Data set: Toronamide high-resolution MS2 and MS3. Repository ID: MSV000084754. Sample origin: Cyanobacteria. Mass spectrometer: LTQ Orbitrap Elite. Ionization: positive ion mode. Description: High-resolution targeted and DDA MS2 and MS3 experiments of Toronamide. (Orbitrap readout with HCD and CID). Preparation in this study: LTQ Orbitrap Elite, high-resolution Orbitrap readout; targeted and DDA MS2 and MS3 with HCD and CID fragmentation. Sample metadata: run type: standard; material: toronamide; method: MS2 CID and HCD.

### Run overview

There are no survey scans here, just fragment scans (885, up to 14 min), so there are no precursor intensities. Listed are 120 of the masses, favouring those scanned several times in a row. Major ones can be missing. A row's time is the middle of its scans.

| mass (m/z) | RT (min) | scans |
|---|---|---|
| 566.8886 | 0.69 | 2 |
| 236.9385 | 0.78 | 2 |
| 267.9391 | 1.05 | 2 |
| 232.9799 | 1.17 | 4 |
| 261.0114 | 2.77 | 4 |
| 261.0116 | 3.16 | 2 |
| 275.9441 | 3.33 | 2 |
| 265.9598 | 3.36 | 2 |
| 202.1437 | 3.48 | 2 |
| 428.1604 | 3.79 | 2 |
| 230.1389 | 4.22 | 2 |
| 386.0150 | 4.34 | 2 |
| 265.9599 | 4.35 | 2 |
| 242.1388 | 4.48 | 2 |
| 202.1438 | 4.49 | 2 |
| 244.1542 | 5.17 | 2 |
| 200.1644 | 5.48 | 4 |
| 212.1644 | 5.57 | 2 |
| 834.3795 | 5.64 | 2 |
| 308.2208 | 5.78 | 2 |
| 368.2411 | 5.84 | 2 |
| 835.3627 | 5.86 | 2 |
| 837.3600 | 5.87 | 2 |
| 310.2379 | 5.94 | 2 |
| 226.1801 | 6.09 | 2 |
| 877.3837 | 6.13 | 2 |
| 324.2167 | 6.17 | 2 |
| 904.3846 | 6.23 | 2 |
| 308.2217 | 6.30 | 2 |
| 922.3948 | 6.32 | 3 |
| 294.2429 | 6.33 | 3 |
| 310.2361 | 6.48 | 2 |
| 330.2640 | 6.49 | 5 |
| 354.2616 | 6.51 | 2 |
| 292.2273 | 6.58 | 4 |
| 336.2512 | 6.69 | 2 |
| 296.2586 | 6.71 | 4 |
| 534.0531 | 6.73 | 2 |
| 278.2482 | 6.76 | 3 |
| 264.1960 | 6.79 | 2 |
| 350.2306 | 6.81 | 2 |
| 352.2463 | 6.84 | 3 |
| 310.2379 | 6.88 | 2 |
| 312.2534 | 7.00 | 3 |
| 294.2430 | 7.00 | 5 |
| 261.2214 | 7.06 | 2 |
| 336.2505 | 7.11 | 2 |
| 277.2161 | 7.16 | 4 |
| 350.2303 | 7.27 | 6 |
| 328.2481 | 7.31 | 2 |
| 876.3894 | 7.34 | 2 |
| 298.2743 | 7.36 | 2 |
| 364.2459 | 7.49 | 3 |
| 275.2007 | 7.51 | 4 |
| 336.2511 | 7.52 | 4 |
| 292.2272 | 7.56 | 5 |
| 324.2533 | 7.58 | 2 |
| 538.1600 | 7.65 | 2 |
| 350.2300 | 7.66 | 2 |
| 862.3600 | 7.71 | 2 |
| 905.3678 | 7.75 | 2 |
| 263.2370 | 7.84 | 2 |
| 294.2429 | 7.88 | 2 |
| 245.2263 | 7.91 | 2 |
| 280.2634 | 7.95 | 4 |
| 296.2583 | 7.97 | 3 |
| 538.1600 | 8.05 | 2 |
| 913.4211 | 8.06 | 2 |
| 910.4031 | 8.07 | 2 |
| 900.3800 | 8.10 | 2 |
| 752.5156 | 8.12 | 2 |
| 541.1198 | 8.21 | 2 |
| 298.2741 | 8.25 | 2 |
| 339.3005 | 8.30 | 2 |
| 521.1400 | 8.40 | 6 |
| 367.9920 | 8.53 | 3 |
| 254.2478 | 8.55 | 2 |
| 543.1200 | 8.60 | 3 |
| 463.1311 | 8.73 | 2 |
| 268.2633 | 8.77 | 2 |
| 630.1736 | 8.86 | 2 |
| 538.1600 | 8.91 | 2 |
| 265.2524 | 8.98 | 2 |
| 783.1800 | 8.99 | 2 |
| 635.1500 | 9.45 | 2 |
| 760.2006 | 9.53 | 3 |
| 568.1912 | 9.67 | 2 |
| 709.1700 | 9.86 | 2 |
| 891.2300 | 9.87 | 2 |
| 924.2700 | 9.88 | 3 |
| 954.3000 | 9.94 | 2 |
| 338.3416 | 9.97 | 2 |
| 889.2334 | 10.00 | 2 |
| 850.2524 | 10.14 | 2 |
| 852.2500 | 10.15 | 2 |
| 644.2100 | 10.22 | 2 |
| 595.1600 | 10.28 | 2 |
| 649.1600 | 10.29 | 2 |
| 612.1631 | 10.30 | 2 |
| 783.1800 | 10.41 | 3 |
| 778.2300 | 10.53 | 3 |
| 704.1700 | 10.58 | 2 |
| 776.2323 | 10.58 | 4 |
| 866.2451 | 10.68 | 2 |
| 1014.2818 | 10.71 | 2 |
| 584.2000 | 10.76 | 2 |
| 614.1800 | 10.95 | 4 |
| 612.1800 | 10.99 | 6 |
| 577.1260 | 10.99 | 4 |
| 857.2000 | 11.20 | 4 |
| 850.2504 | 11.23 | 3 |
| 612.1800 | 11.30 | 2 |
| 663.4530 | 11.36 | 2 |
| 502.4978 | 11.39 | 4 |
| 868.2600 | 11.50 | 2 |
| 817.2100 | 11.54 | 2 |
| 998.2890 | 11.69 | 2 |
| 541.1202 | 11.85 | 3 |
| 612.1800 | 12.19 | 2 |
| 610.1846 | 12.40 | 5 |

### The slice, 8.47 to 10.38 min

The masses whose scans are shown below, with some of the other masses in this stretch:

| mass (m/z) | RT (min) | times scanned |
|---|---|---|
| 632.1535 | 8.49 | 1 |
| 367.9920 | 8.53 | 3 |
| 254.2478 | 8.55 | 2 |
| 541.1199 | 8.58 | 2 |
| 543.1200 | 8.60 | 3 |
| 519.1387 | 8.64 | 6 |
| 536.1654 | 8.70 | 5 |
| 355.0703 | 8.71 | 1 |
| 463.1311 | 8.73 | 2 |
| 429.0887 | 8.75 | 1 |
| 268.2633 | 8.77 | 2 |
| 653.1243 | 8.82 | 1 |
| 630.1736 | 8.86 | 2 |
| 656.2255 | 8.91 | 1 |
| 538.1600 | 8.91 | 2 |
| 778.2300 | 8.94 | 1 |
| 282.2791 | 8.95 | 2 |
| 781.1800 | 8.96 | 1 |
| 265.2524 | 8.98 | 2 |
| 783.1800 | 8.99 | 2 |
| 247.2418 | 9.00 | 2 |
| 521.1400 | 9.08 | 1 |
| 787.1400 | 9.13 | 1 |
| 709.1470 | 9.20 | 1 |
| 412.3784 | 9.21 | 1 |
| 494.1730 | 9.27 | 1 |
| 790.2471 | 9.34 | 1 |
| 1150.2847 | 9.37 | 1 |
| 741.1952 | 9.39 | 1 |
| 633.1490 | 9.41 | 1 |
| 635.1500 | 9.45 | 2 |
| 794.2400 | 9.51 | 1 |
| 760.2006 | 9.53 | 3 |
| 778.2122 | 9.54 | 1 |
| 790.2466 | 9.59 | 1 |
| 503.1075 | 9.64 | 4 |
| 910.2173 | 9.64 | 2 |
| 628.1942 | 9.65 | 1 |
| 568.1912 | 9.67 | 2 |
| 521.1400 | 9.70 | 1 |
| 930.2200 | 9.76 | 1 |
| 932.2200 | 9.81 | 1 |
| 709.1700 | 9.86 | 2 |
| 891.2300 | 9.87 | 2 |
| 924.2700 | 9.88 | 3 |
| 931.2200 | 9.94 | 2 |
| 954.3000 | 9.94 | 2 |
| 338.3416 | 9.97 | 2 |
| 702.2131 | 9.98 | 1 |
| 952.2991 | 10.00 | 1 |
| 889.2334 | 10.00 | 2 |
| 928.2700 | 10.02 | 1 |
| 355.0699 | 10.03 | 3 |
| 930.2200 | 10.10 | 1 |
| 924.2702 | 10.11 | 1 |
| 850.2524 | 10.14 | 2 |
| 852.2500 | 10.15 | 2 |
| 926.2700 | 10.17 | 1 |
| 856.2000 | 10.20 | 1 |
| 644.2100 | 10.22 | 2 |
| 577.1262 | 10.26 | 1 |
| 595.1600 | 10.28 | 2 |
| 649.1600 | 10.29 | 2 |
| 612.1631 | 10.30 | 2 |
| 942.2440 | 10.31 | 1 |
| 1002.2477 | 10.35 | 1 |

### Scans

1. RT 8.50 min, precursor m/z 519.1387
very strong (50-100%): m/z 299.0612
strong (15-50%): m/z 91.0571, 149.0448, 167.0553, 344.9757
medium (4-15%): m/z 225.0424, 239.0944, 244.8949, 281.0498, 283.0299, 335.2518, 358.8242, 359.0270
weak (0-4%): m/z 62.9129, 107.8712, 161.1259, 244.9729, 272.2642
Likely siloxane background ion. Confidence 0.95.

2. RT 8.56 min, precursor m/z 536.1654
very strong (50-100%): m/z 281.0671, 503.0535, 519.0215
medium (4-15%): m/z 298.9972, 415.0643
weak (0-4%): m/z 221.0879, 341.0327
Likely siloxane background ion. A better scan would help confirm this. Confidence 0.93.

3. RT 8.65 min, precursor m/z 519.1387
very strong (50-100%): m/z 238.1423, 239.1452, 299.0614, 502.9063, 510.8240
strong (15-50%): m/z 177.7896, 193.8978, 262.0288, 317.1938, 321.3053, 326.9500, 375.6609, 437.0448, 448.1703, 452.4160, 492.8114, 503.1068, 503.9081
Likely siloxane background ion. A better scan would help confirm this. Confidence 0.93.

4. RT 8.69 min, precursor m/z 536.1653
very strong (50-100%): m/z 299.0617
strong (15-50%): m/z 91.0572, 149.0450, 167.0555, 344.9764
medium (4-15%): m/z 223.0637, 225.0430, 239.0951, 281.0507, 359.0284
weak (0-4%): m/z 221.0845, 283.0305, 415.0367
Likely siloxane background ion. Confidence 0.95.

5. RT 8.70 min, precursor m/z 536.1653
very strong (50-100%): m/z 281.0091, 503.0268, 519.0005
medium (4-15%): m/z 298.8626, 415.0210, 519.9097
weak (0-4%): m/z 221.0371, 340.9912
Likely siloxane background ion. A better scan would help confirm this. Confidence 0.93.

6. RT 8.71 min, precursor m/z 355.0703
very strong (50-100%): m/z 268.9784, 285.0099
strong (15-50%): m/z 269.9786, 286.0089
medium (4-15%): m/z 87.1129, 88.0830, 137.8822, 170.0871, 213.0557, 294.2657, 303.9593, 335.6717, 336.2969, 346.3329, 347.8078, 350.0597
Likely siloxane background ion. Confidence 0.95.

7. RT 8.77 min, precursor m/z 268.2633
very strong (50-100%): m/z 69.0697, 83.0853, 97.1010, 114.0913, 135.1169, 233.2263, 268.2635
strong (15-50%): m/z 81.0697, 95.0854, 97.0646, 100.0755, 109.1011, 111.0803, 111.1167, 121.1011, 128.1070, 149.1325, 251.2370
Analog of FA 18:1 amide; mass difference -14.0157, -CH2. (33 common, 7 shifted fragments) So [M+H]+ of C17H33NO. Most simply one CH2 fewer (demethylated form or lower homolog), position undetermined.
Fragment ions: 69.0697: C5H9+; 81.0697: C6H9+; 83.0853: C6H11+; 95.0854: C7H11+; 97.0646: C6H9O+; 97.1010: C7H13+; 100.0755: C5H10NO+; 109.1011: C8H13+; 111.0803: C7H11O+; 111.1167: C8H15+; 114.0913: C6H12NO+; 121.1011: C9H13+; 128.1070: C7H14NO+; 135.1169: C10H15+; 233.2263: C17H29+; 251.2370: C17H31O+; 268.2635: C17H34NO+ precursor

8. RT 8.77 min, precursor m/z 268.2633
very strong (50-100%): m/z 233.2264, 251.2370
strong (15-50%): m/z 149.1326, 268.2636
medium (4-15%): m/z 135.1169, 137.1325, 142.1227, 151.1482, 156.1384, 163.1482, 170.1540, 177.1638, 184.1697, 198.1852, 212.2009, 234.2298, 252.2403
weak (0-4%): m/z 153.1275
Composition C17H34NO+; not identified further. Confidence 0.98.
Fragment ions: 135.1169: C10H15+; 137.1325: C10H17+; 142.1227: C8H16NO+; 151.1482: C11H19+; 156.1384: C9H18NO+; 170.1540: C10H20NO+; 184.1697: C11H22NO+; 198.1852: C12H24NO+; 212.2009: C13H26NO+; 233.2264: C17H29+; 251.2370: C17H31O+; 268.2636: C17H34NO+ precursor

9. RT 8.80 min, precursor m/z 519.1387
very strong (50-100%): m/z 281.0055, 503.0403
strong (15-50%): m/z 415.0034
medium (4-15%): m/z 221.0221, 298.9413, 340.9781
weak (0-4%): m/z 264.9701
Likely siloxane background ion. A better scan would help confirm this. Confidence 0.93.

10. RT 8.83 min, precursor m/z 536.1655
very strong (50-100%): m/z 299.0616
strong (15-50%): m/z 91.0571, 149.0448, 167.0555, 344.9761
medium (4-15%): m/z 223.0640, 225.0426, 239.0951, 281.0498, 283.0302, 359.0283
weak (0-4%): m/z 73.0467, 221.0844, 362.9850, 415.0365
Likely siloxane background ion. Confidence 0.95.

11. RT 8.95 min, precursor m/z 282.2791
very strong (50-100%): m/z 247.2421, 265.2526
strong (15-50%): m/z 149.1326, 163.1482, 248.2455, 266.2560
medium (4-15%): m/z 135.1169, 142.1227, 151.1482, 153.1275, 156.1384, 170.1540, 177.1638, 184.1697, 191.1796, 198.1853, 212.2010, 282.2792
Composition C18H36NO+; not identified further. Confidence 1.00.
Fragment ions: 135.1169: C10H15+; 142.1227: C8H16NO+; 149.1326: C11H17+; 151.1482: C11H19+; 153.1275: C10H17O+; 156.1384: C9H18NO+; 170.1540: C10H20NO+; 184.1697: C11H22NO+; 198.1853: C12H24NO+; 212.2010: C13H26NO+; 247.2421: C18H31+; 265.2526: C18H33O+; 282.2792: C18H36NO+ precursor

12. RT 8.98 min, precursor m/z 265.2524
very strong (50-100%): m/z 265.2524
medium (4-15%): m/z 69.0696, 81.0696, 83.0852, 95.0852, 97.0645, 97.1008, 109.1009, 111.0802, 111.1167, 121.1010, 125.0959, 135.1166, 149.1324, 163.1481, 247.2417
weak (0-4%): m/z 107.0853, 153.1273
Composition C18H33O+; not identified further. Confidence 1.00. Likely class: Fatty Acyls.
Fragment ions: 69.0696: C5H9+; 81.0696: C6H9+; 83.0852: C6H11+; 95.0852: C7H11+; 97.0645: C6H9O+; 97.1008: C7H13+; 107.0853: C8H11+; 109.1009: C8H13+; 111.0802: C7H11O+; 111.1167: C8H15+; 121.1010: C9H13+; 125.0959: C8H13O+; 135.1166: C10H15+; 149.1324: C11H17+; 153.1273: C10H17O+; 163.1481: C12H19+; 247.2417: C18H31+; 265.2524: C18H33O+ precursor

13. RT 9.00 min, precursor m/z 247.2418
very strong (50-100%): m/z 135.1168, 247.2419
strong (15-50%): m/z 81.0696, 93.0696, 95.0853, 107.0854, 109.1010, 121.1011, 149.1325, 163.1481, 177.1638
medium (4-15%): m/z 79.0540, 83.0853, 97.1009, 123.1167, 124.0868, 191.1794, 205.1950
Composition C18H31+; not identified further. Confidence 1.00.
Fragment ions: 79.0540: C6H7+; 81.0696: C6H9+; 83.0853: C6H11+; 93.0696: C7H9+; 95.0853: C7H11+; 97.1009: C7H13+; 107.0854: C8H11+; 109.1010: C8H13+; 121.1011: C9H13+; 123.1167: C9H15+; 135.1168: C10H15+; 149.1325: C11H17+; 163.1481: C12H19+; 177.1638: C13H21+; 191.1794: C14H23+; 205.1950: C15H25+; 247.2419: C18H31+ precursor

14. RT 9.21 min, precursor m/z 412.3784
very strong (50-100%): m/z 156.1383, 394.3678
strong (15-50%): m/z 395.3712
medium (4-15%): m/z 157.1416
C25H50NO3+; most likely C25H49NO3 as [M+H]+. No structure assigned. Confidence 0.99.
Fragment ions: 156.1383: C9H18NO+; 394.3678: C25H48NO2+

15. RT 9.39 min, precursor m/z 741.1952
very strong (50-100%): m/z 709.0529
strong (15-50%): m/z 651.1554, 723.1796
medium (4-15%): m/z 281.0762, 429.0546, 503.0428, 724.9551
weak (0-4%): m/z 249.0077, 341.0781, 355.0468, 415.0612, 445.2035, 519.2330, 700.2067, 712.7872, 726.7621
Likely siloxane background ion. A better scan would help confirm this. Confidence 0.93.

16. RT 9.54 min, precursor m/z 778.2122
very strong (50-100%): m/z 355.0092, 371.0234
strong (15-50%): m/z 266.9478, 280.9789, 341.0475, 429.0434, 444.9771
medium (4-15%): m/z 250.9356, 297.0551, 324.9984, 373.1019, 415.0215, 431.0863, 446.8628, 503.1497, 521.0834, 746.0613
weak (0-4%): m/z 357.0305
Likely siloxane background ion. A better scan would help confirm this. Confidence 0.93.

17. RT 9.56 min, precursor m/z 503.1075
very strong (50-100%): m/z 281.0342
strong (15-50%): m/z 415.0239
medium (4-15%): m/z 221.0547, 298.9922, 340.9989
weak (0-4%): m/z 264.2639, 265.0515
Likely siloxane background ion. A better scan would help confirm this. Confidence 0.93.

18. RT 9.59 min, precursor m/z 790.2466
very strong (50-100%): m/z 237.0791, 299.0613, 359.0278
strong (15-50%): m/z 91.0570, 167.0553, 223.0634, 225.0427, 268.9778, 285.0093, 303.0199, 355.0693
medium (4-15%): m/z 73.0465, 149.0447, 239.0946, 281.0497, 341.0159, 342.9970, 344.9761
Likely siloxane background ion. Confidence 0.95.

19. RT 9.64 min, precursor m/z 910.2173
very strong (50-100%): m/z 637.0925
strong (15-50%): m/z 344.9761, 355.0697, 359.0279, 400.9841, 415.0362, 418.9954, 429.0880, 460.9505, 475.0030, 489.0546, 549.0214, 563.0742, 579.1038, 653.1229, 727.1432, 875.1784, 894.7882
Likely siloxane background ion. A better scan would help confirm this. Confidence 0.93.

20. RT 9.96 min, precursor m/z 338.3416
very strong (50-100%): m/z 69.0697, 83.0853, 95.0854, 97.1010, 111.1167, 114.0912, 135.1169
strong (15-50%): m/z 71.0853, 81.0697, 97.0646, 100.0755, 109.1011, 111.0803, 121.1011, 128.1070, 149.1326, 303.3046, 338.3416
C22H44NO+; most likely C22H43NO as [M+H]+. No structure assigned. Confidence 0.96. Likely class: Fatty Acyls.
Fragment ions: 69.0697: C5H9+; 71.0853: C5H11+; 81.0697: C6H9+; 83.0853: C6H11+; 95.0854: C7H11+; 97.0646: C6H9O+; 97.1010: C7H13+; 100.0755: C5H10NO+; 109.1011: C8H13+; 111.0803: C7H11O+; 111.1167: C8H15+; 114.0912: C6H12NO+; 121.1011: C9H13+; 128.1070: C7H14NO+; 135.1169: C10H15+; 149.1326: C11H17+; 303.3046: C22H39+; 338.3416: C22H44NO+ precursor

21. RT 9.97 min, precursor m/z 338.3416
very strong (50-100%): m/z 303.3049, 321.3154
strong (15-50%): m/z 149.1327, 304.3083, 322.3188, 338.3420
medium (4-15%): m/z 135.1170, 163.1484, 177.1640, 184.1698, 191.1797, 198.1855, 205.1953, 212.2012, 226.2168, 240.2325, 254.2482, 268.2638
Composition C22H44NO+; not identified further. Confidence 1.00.
Fragment ions: 135.1170: C10H15+; 149.1327: C11H17+; 163.1484: C12H19+; 177.1640: C13H21+; 184.1698: C11H22NO+; 198.1855: C12H24NO+; 212.2012: C13H26NO+; 226.2168: C14H28NO+; 240.2325: C15H30NO+; 254.2482: C16H32NO+; 268.2638: C17H34NO+; 303.3049: C22H39+; 321.3154: C22H41O+; 338.3420: C22H44NO+ precursor

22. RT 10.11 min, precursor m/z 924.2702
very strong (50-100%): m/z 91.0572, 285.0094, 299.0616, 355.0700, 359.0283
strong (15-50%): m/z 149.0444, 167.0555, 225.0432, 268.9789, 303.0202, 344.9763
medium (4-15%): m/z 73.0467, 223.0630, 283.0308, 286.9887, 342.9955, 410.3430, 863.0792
Likely siloxane background ion. Confidence 0.95.

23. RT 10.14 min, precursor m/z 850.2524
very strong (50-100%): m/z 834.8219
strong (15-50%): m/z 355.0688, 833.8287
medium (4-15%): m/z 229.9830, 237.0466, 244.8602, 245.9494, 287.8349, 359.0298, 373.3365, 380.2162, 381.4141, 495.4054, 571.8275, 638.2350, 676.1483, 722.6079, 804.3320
Likely siloxane background ion. A better scan would help confirm this. Confidence 0.93.

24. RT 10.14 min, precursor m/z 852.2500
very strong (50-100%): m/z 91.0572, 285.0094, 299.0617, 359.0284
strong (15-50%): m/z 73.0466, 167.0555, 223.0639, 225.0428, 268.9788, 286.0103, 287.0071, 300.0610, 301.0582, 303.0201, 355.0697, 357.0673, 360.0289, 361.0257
Likely siloxane background ion. Confidence 0.95.

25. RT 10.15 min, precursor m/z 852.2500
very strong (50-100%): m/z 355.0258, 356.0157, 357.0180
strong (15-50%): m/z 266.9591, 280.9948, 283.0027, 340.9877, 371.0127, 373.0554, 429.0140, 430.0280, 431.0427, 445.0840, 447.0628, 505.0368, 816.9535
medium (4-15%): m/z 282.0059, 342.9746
Likely siloxane background ion. A better scan would help confirm this. Confidence 0.93.

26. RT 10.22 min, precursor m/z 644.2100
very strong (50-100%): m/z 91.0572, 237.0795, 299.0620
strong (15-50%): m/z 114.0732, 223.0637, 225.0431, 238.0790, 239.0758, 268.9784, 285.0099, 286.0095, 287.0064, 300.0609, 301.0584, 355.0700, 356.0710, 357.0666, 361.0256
Formula: undetermined. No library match.

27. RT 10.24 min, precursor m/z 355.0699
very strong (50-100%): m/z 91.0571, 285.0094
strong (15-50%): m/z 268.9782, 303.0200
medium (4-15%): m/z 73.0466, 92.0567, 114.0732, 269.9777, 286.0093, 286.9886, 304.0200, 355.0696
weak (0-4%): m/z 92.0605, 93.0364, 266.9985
Likely siloxane background ion. Confidence 0.95.

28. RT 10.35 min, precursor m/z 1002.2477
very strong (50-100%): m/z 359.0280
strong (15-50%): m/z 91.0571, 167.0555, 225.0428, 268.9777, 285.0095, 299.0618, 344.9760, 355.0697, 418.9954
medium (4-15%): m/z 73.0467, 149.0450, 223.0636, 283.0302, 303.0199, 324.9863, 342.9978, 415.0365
Likely siloxane background ion. Confidence 0.95.

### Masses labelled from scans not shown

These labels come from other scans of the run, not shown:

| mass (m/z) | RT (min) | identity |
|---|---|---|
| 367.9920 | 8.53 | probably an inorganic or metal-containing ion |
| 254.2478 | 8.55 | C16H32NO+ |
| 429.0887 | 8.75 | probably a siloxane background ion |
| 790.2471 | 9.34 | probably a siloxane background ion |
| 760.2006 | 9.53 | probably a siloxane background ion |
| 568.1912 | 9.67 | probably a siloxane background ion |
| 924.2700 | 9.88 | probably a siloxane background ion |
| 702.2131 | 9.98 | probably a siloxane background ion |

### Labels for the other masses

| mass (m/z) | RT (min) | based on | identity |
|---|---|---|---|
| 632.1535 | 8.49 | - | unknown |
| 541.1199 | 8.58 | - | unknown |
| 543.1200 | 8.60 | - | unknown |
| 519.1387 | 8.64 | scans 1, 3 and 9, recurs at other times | probably a siloxane background ion (perhaps background, or a peak's tail) |
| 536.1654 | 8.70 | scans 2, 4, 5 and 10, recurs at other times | probably a siloxane background ion (perhaps background, or a peak's tail) |
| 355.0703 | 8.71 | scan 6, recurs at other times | probably a siloxane background ion (perhaps background, or a peak's tail) |
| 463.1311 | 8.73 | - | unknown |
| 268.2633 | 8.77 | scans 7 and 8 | probably C17H33NO [M+H]+ |
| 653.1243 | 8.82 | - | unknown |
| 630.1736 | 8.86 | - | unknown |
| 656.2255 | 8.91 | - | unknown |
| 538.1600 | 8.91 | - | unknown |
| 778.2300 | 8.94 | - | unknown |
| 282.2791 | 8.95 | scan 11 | C18H36NO+ |
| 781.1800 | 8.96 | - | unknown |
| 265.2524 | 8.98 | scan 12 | C18H33O+ |
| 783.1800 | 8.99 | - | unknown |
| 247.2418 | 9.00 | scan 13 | C18H31+ |
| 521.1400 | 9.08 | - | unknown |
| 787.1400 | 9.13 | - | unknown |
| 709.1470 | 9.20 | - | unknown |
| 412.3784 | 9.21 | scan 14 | probably C25H49NO3 [M+H]+ |
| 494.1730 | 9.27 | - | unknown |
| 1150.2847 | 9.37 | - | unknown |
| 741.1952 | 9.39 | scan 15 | probably a siloxane background ion |
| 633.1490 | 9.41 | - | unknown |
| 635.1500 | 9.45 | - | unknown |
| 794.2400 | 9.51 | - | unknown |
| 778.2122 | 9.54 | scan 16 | probably a siloxane background ion |
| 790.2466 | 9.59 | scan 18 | probably a siloxane background ion |
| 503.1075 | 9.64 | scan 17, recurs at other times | probably a siloxane background ion (perhaps background, or a peak's tail) |
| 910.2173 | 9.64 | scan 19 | probably a siloxane background ion |
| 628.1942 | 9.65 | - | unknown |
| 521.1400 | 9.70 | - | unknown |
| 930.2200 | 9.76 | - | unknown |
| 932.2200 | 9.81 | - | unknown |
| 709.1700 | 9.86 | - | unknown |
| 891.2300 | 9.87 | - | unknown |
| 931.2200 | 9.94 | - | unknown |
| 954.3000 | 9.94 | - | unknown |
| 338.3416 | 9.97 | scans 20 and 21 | probably C22H43NO [M+H]+ |
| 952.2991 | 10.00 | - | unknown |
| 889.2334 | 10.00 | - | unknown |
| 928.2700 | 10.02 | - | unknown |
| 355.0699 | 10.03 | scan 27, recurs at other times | probably a siloxane background ion (perhaps background, or a peak's tail) |
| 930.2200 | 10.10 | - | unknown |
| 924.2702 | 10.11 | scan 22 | probably a siloxane background ion |
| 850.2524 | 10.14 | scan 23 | probably a siloxane background ion |
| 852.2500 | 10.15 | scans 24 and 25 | probably a siloxane background ion |
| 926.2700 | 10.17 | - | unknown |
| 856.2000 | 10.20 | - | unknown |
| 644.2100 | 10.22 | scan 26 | unknown |
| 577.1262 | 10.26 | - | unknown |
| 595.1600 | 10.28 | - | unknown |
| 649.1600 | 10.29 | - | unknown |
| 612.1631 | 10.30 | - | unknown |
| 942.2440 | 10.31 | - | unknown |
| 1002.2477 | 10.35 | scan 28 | probably a siloxane background ion |